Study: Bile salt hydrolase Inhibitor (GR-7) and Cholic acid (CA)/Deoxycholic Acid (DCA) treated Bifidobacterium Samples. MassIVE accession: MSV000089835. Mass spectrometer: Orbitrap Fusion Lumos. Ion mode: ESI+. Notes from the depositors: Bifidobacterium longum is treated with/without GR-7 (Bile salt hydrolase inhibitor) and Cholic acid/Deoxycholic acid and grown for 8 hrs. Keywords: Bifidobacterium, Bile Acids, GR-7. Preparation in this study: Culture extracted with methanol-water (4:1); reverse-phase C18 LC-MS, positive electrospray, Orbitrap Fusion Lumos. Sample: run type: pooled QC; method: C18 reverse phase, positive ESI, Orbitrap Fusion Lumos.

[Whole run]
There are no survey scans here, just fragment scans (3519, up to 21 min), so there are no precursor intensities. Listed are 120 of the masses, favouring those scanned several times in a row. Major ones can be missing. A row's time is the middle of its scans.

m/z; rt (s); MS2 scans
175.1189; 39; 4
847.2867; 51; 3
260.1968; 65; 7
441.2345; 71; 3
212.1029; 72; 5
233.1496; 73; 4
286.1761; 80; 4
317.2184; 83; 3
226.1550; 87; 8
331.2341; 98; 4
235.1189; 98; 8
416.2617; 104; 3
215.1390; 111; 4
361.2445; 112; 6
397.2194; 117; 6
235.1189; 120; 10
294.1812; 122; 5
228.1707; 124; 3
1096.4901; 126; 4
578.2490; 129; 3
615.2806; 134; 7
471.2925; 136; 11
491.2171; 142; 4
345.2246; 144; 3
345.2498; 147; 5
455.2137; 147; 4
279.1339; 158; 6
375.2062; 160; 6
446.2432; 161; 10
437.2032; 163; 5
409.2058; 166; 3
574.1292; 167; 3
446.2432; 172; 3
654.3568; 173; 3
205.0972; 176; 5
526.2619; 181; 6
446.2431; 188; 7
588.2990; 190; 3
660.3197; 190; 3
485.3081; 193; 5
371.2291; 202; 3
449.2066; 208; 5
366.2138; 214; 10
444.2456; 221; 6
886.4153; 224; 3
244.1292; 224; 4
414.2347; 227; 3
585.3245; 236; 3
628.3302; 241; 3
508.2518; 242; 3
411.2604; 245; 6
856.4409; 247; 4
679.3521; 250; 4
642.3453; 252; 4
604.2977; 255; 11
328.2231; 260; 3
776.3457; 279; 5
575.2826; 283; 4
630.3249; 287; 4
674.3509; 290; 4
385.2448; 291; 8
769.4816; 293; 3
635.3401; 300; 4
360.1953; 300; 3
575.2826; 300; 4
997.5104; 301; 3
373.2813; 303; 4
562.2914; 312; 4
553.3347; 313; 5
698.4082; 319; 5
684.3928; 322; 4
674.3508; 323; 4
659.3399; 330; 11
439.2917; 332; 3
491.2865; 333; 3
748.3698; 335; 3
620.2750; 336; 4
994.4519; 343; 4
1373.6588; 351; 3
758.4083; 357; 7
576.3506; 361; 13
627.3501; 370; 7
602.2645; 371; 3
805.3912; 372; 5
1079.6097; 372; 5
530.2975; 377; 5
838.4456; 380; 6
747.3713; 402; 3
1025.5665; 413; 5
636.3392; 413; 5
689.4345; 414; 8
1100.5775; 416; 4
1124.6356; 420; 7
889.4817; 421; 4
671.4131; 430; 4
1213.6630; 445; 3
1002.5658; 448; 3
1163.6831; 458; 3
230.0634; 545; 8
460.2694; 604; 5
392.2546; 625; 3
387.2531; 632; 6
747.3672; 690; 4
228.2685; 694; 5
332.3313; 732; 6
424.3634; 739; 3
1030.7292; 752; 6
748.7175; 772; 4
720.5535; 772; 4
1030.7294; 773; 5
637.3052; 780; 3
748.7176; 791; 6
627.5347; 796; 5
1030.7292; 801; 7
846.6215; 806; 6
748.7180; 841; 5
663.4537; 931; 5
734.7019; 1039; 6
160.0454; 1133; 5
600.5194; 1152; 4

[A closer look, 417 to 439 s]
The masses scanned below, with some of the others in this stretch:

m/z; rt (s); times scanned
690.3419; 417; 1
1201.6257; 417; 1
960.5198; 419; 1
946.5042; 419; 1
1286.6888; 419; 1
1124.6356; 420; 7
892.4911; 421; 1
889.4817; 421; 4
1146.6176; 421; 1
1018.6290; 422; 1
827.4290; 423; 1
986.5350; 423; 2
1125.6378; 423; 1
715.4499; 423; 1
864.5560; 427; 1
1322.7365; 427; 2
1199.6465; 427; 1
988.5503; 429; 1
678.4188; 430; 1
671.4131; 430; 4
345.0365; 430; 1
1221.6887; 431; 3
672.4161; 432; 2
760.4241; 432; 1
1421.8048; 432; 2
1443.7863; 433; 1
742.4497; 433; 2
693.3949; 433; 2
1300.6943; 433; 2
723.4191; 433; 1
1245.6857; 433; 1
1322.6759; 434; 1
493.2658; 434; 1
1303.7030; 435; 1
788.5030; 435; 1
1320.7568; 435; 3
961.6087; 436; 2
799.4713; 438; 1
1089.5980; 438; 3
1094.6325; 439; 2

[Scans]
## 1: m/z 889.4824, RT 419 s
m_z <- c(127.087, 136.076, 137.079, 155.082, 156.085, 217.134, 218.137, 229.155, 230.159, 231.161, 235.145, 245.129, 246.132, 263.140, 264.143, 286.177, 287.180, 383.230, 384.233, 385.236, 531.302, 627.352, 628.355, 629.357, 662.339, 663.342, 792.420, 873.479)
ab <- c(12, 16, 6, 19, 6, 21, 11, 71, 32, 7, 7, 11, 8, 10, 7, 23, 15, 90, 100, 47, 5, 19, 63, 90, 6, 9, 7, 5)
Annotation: [M+H]+ of C46H64N8O10; a weak lead is CCC(C)C(NC(=O)C1CCCN1C(=O)CNC(=O)C1CCCN1C(=O)C(Cc1ccccc1)NC(=O)C1CCCN1C(=O)C(Cc1ccc(O)cc1)NC(=O)C(N)C(C)C)C(=O)O or something close to it.
Annotated peaks:
- 663.342: C41H47N2O6+
- 662.339: C32H48N5O10+
- 629.357: C38H49N2O6+
- 628.355: C29H50N5O10+
- 627.352: C36H51O9+
- 383.230: C19H27N8O+
- 287.180: C22H23+
- 263.140: C14H19N2O3+
- 245.129: C14H17N2O2+
- 235.145: C13H19N2O2+
- 229.155: C11H21N2O3+
- 217.134: C13H17N2O+
- 155.082: C7H11N2O2+
- 136.076: C8H10NO+
- 127.087: C6H11N2O+

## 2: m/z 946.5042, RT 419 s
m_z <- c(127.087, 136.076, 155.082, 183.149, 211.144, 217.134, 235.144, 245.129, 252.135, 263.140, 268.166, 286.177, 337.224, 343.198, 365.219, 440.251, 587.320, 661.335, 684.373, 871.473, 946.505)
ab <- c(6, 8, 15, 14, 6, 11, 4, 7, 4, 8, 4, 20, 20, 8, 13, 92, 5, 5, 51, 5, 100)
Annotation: Likely formula C48H67N9O11 ([M+H]+, ion C48H68N9O11+).
Annotated peaks:
- 946.505: C48H68N9O11+ (precursor)
- 587.320: C33H47O9+
- 365.219: C19H25N8+
- 337.224: C17H29N4O3+
- 268.166: C13H22N3O3+
- 263.140: C14H19N2O3+
- 252.135: C12H18N3O3+
- 245.129: C14H17N2O2+
- 235.144: C13H19N2O2+
- 217.134: C13H17N2O+
- 211.144: C11H19N2O2+
- 183.149: C10H19N2O+
- 155.082: C7H11N2O2+
- 136.076: C8H10NO+
- 127.087: C6H11N2O+

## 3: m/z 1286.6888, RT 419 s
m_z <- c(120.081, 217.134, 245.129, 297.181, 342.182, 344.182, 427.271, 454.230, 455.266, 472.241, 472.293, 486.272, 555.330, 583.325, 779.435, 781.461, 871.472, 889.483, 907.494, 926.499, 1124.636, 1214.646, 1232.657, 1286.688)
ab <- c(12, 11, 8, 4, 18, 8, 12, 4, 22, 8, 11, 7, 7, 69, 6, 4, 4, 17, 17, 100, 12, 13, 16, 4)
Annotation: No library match. Formula: undetermined. Losses from the precursor: 3 H2O to 1232.657, C6H10O5 to 1124.636. Low-mass fragments fit 120.081 C8H10N+.

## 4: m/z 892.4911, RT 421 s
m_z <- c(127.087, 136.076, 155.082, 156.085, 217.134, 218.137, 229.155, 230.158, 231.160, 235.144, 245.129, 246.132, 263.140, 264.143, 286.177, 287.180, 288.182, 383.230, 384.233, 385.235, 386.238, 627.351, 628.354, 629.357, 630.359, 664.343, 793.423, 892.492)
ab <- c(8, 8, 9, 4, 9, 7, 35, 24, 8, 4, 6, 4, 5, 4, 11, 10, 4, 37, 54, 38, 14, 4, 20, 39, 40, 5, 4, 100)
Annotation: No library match. Formula: undetermined. Low-mass fragments fit 155.082 C7H11N2O2+, 136.076 C8H10NO+, 127.087 C6H11N2O+.

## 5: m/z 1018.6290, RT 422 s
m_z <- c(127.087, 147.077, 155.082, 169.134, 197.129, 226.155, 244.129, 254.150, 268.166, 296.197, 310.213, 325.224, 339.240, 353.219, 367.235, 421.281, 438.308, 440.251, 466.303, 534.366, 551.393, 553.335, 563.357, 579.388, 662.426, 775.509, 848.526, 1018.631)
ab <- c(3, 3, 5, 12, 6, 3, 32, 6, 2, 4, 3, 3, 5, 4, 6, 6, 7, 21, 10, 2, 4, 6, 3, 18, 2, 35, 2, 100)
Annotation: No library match. Formula: undetermined. Low-mass fragments fit 169.134 C9H17N2O+, 155.082 C7H11N2O2+, 147.077 C5H11N2O3+, 127.087 C6H11N2O+.

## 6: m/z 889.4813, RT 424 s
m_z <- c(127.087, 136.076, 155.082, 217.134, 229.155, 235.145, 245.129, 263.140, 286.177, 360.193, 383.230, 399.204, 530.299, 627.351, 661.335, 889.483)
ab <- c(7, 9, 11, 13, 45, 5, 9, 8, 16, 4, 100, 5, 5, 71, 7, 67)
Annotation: [M+H]+ of C46H64N8O10; a weak lead is CCC(C)C(NC(=O)C1CCCN1C(=O)CNC(=O)C1CCCN1C(=O)C(Cc1ccccc1)NC(=O)C1CCCN1C(=O)C(Cc1ccc(O)cc1)NC(=O)C(N)C(C)C)C(=O)O or something close to it.
Annotated peaks:
- 889.483: C46H65N8O10+ (precursor)
- 399.204: C22H23N8+
- 360.193: C20H22N7+
- 263.140: C14H19N2O3+
- 245.129: C14H17N2O2+
- 235.145: C13H19N2O2+
- 229.155: C11H21N2O3+
- 217.134: C13H17N2O+
- 155.082: C7H11N2O2+
- 136.076: C8H10NO+
- 127.087: C6H11N2O+
Candidates for C46H64N8O10 [M+H]+, with the chance of each:
- CCC(C)C(NC(=O)C1CCCN1C(=O)CNC(=O)C1CCCN1C(=O)C(Cc1ccccc1)NC(=O)C1CCCN1C(=O)C(Cc1ccc(O)cc1)NC(=O)C(N)C(C)C)C(=O)O 0.38
- something else 0.62

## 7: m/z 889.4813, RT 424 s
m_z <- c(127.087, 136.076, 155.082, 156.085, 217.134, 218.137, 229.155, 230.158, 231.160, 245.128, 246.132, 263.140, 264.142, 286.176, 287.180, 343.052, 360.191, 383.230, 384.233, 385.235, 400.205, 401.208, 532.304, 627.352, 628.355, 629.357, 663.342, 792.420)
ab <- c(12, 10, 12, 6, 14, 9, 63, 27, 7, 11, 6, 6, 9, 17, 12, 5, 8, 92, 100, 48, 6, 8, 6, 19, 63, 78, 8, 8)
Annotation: [M+H]+ of C46H64N8O10; a weak lead is CCC(C)C(NC(=O)C1CCCN1C(=O)CNC(=O)C1CCCN1C(=O)C(Cc1ccccc1)NC(=O)C1CCCN1C(=O)C(Cc1ccc(O)cc1)NC(=O)C(N)C(C)C)C(=O)O or something close to it.
Annotated peaks:
- 663.342: C41H47N2O6+
- 628.355: C29H50N5O10+
- 532.304: C33H42NO5+
- 360.191: C19H26N3O4+
- 343.052: C11H11N4O9+
- 287.180: C22H23+
- 286.176: C13H24N3O4+
- 263.140: C14H19N2O3+
- 245.128: C14H17N2O2+
- 229.155: C11H21N2O3+
- 217.134: C13H17N2O+
- 155.082: C7H11N2O2+
- 136.076: C8H10NO+
- 127.087: C6H11N2O+

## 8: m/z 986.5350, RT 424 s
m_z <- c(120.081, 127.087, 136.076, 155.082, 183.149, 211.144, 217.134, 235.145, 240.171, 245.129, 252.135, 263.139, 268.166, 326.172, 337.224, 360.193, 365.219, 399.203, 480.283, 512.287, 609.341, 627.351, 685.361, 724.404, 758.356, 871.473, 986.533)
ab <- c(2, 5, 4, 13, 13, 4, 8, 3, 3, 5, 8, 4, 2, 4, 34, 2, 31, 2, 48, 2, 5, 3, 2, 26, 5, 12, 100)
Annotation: Likely formula C51H71N9O11 ([M+H]+, ion C51H72N9O11+).
Annotated peaks:
- 986.533: C51H72N9O11+ (precursor)
- 365.219: C19H25N8+
- 360.193: C20H22N7+
- 337.224: C17H29N4O3+
- 268.166: C13H22N3O3+
- 263.139: C14H19N2O3+
- 252.135: C12H18N3O3+
- 245.129: C14H17N2O2+
- 240.171: C12H22N3O2+
- 235.145: C13H19N2O2+
- 217.134: C13H17N2O+
- 211.144: C11H19N2O2+
- 183.149: C10H19N2O+
- 155.082: C7H11N2O2+
- 136.076: C8H10NO+
- 127.087: C6H11N2O+
- 120.081: C8H10N+
Candidates for C51H71N9O11 [M+H]+, with the chance of each:
- CCC(C)C(NC(=O)C1CCCN1C(=O)CNC(=O)C1CCCN1C(=O)C(Cc1ccccc1)NC(=O)C1CCCN1C(=O)C(Cc1ccc(O)cc1)NC(=O)C(N)C(C)C)C(=O)N1CCCC1C(=O)O 0.52
- CC(C)CC(NC(=O)C1CCCN1C(=O)CNC(=O)C1CCCN1C(=O)C(Cc1ccccc1)NC(=O)C1CCCN1C(=O)C(Cc1ccc(O)cc1)NC(=O)C(N)C(C)C)C(=O)N1CCCC1C(=O)O (in silico) 0.03
- something else 0.45

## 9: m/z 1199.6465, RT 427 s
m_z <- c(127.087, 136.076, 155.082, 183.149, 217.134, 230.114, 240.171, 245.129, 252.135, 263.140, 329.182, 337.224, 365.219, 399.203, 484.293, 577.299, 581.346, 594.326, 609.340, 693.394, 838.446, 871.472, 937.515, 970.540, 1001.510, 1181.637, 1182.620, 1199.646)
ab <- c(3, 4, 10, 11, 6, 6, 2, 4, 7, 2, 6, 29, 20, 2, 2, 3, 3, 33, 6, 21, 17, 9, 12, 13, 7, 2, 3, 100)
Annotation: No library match. Formula: undetermined. Losses from the precursor: NH3 to 1182.620. Low-mass fragments fit 155.082 C7H11N2O2+, 136.076 C8H10NO+, 127.087 C6H11N2O+.

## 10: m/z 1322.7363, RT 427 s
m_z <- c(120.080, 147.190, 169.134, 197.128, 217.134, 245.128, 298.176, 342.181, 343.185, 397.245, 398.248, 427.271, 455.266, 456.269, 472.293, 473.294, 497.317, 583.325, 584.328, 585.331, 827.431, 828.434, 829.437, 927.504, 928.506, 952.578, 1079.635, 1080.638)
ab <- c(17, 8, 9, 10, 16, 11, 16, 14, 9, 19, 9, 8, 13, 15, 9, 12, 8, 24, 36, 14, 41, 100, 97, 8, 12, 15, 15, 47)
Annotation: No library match. Formula: undetermined. Low-mass fragments fit 169.134 C9H17N2O+, 120.080 C8H10N+. Commonly read as 120.080 (phenylalanine immonium), though other structures fit.

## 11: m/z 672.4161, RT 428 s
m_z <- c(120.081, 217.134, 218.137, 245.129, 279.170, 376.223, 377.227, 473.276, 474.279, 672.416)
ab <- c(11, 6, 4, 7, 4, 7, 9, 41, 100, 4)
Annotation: [M+H]+ of C35H54N6O7; a weak lead is CC(C)CC(NC(=O)C(Cc1ccccc1)NC(=O)C1CCCN1C(=O)C1CCCN1C(=O)C(NC(=O)C(N)C(C)C)C(C)C)C(=O)O or something close to it. What was isolated is the M+1 isotope of that ion.

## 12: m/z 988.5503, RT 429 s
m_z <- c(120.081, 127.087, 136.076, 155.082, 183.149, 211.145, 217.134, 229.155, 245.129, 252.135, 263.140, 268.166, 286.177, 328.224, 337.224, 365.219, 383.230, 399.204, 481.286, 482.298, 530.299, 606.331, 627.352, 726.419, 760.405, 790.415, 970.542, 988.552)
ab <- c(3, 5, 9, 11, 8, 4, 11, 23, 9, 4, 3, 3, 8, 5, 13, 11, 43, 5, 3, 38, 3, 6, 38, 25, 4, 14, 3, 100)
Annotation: Likely formula C51H73N9O11 ([M+H]+, ion C51H74N9O11+). This scan alone may not settle the call.
Annotated peaks:
- 988.552: C51H74N9O11+ (precursor)
- 760.405: C44H58NO10+
- 627.352: C36H51O9+
- 383.230: C19H27N8O+
- 365.219: C19H25N8+
- 337.224: C19H31NO4+•
- 328.224: C17H26N7+
- 268.166: C13H22N3O3+
- 263.140: C14H19N2O3+
- 252.135: C12H18N3O3+
- 245.129: C14H17N2O2+
- 229.155: C11H21N2O3+
- 217.134: C13H17N2O+
- 211.145: C11H19N2O2+
- 183.149: C10H19N2O+
- 155.082: C7H11N2O2+
- 136.076: C8H10NO+
- 127.087: C6H11N2O+
- 120.081: C8H10N+

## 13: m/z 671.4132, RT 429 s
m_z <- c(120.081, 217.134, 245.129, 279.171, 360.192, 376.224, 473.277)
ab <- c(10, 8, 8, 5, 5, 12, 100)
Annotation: Likely formula C35H54N6O7 ([M+H]+, ion C35H55N6O7+).
Annotated peaks:
- 279.171: C15H23N2O3+
- 245.129: C14H17N2O2+
- 217.134: C13H17N2O+
- 120.081: C8H10N+
Candidates for C35H54N6O7 [M+H]+, with the chance of each:
- CC(C)CC(NC(=O)C(Cc1ccccc1)NC(=O)C1CCCN1C(=O)C1CCCN1C(=O)C(NC(=O)C(N)C(C)C)C(C)C)C(=O)O 0.47
- CCC(C)C(NC(=O)C(Cc1ccccc1)NC(=O)C1CCCN1C(=O)C1CCCN1C(=O)C(NC(=O)C(N)C(C)C)C(C)C)C(=O)O (in silico) 0.03
- something else 0.50

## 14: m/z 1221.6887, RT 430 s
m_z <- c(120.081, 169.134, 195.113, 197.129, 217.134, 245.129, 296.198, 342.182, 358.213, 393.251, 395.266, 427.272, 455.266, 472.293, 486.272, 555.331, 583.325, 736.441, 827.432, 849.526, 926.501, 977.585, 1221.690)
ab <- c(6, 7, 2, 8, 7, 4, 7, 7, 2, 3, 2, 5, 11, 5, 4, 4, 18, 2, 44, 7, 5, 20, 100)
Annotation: Ion formula probably C60H93N12O15+.
Annotated peaks:
- 1221.690: C60H93N12O15+ (precursor)
- 486.272: C26H32N9O+
- 472.293: C26H34N9+
- 455.266: C26H31N8+
- 395.266: C21H31N8+
- 393.251: C21H29N8+
- 342.182: C21H26O4+•
- 245.129: C14H17N2O2+
- 217.134: C13H17N2O+
- 197.129: C10H17N2O2+
- 195.113: C10H15N2O2+
- 169.134: C9H17N2O+
- 120.081: C8H10N+

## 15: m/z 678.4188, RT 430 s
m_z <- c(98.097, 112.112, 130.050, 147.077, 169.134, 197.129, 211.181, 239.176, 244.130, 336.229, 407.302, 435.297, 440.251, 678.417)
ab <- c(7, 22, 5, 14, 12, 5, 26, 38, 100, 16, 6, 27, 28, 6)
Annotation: Ion formula probably C33H56N7O8+.
Annotated peaks:
- 678.417: C33H56N7O8+ (precursor)
- 440.251: C20H34N5O6+
- 336.229: C18H30N3O3+
- 239.176: C13H23N2O2+
- 211.181: C12H23N2O+
- 197.129: C10H17N2O2+
- 169.134: C9H17N2O+
- 147.077: C5H11N2O3+
- 130.050: C5H8NO3+
- 112.112: C7H14N+
- 98.097: C6H12N+

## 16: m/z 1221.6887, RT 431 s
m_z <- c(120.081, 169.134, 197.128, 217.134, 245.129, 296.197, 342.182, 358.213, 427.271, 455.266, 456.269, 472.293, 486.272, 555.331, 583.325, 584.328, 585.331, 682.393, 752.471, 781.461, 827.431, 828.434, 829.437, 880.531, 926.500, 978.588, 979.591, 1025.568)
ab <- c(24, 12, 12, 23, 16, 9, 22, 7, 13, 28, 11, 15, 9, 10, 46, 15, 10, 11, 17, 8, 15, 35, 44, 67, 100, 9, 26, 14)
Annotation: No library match. Formula: undetermined. Low-mass fragments fit 169.134 C9H17N2O+, 120.081 C8H10N+. Commonly read as 120.081 (phenylalanine immonium), though other structures fit.

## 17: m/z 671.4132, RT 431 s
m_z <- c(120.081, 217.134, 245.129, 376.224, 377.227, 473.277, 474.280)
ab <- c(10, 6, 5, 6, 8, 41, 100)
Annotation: [M+H]+ of C35H54N6O7; a weak lead is CC(C)CC(NC(=O)C(Cc1ccccc1)NC(=O)C1CCCN1C(=O)C1CCCN1C(=O)C(NC(=O)C(N)C(C)C)C(C)C)C(=O)O or something close to it. Likely class: Polypeptides.
Annotated peaks:
- 474.280: C20H38N6O7+•
- 376.224: C20H30N3O4+
- 245.129: C14H17N2O2+
- 217.134: C13H17N2O+
- 120.081: C8H10N+

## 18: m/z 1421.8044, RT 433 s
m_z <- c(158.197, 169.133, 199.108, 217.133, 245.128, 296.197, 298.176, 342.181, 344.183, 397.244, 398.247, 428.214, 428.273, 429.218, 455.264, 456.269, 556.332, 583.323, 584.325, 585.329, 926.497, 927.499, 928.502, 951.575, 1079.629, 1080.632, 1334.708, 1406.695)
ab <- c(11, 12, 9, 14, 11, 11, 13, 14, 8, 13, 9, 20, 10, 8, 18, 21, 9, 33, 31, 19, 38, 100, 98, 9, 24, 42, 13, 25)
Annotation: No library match. Formula: undetermined. Low-mass fragments fit 169.133 C9H17N2O+.

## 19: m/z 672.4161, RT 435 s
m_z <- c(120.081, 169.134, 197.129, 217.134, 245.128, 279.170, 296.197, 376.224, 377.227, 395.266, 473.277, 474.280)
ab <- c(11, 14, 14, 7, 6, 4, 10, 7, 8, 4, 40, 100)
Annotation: Ion formula probably C35H55N6O7+. What was isolated is the M+1 isotope of that ion.

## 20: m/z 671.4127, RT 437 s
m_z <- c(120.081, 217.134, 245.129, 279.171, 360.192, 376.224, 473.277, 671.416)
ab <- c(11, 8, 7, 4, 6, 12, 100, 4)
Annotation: Likely formula C35H54N6O7 ([M+H]+, ion C35H55N6O7+). Likely class: Polypeptides.
Annotated peaks:
- 671.416: C35H55N6O7+ (precursor)
- 376.224: C20H30N3O4+
- 360.192: C19H26N3O4+
- 279.171: C15H23N2O3+
- 245.129: C14H17N2O2+
- 217.134: C13H17N2O+
- 120.081: C8H10N+
Candidates for C35H54N6O7 [M+H]+, with the chance of each:
- CC(C)CC(NC(=O)C(Cc1ccccc1)NC(=O)C1CCCN1C(=O)C1CCCN1C(=O)C(NC(=O)C(N)C(C)C)C(C)C)C(=O)O 0.47
- CCC(C)C(NC(=O)C(Cc1ccccc1)NC(=O)C1CCCN1C(=O)C1CCCN1C(=O)C(NC(=O)C(N)C(C)C)C(C)C)C(=O)O (in silico) 0.03
- something else 0.50

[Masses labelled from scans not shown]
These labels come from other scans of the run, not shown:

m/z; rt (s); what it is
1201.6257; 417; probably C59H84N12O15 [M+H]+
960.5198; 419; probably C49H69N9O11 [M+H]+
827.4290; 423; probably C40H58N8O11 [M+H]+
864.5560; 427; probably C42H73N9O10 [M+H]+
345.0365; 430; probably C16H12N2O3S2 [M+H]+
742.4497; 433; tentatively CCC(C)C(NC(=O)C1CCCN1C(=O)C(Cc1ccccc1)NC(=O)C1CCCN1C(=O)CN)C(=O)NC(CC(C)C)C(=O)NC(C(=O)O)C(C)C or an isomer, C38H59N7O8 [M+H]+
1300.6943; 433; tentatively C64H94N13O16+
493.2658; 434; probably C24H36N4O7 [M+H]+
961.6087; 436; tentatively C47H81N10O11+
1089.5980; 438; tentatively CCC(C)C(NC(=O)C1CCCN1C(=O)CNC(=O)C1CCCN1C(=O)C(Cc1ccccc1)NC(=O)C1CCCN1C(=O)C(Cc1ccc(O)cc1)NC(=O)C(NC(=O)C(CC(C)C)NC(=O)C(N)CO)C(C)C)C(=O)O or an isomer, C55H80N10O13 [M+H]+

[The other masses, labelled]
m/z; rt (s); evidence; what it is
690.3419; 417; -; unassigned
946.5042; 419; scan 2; probably C48H67N9O11 [M+H]+
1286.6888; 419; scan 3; unassigned
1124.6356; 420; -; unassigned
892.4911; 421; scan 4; unassigned
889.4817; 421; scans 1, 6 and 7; tentatively CCC(C)C(NC(=O)C1CCCN1C(=O)CNC(=O)C1CCCN1C(=O)C(Cc1ccccc1)NC(=O)C1CCCN1C(=O)C(Cc1ccc(O)cc1)NC(=O)C(N)C(C)C)C(=O)O or an isomer, C46H64N8O10 [M+H]+
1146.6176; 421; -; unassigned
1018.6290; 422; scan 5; unassigned
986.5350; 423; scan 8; probably C51H71N9O11 [M+H]+
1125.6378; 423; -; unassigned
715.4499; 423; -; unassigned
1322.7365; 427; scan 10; unassigned
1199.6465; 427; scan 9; unassigned
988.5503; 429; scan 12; probably C51H73N9O11 [M+H]+
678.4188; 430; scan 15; tentatively C33H56N7O8+
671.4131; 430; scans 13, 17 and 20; tentatively CC(C)CC(NC(=O)C(Cc1ccccc1)NC(=O)C1CCCN1C(=O)C1CCCN1C(=O)C(NC(=O)C(N)C(C)C)C(C)C)C(=O)O or an isomer, C35H54N6O7 [M+H]+
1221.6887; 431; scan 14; tentatively C60H93N12O15+
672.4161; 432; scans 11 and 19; perhaps an isotope peak of C35H55N6O7+
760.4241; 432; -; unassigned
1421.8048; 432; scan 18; unassigned
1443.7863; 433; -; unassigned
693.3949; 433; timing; probably [M+Na]+ of the molecule that gives 671.4131 (C35H54N6O7)
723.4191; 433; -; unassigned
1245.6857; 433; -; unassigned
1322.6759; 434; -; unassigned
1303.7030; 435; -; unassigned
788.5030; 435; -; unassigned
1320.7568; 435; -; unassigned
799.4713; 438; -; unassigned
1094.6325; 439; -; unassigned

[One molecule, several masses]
- At 430 s, 2 masses probably come from one molecule, tentatively CC(C)CC(NC(=O)C(Cc1ccccc1)NC(=O)C1CCCN1C(=O)C1CCCN1C(=O)C(NC(=O)C(N)C(C)C)C(C)C)C(=O)O or an isomer (C35H54N6O7): 671.4131 [M+H]+ and 693.3949 [M+Na]+.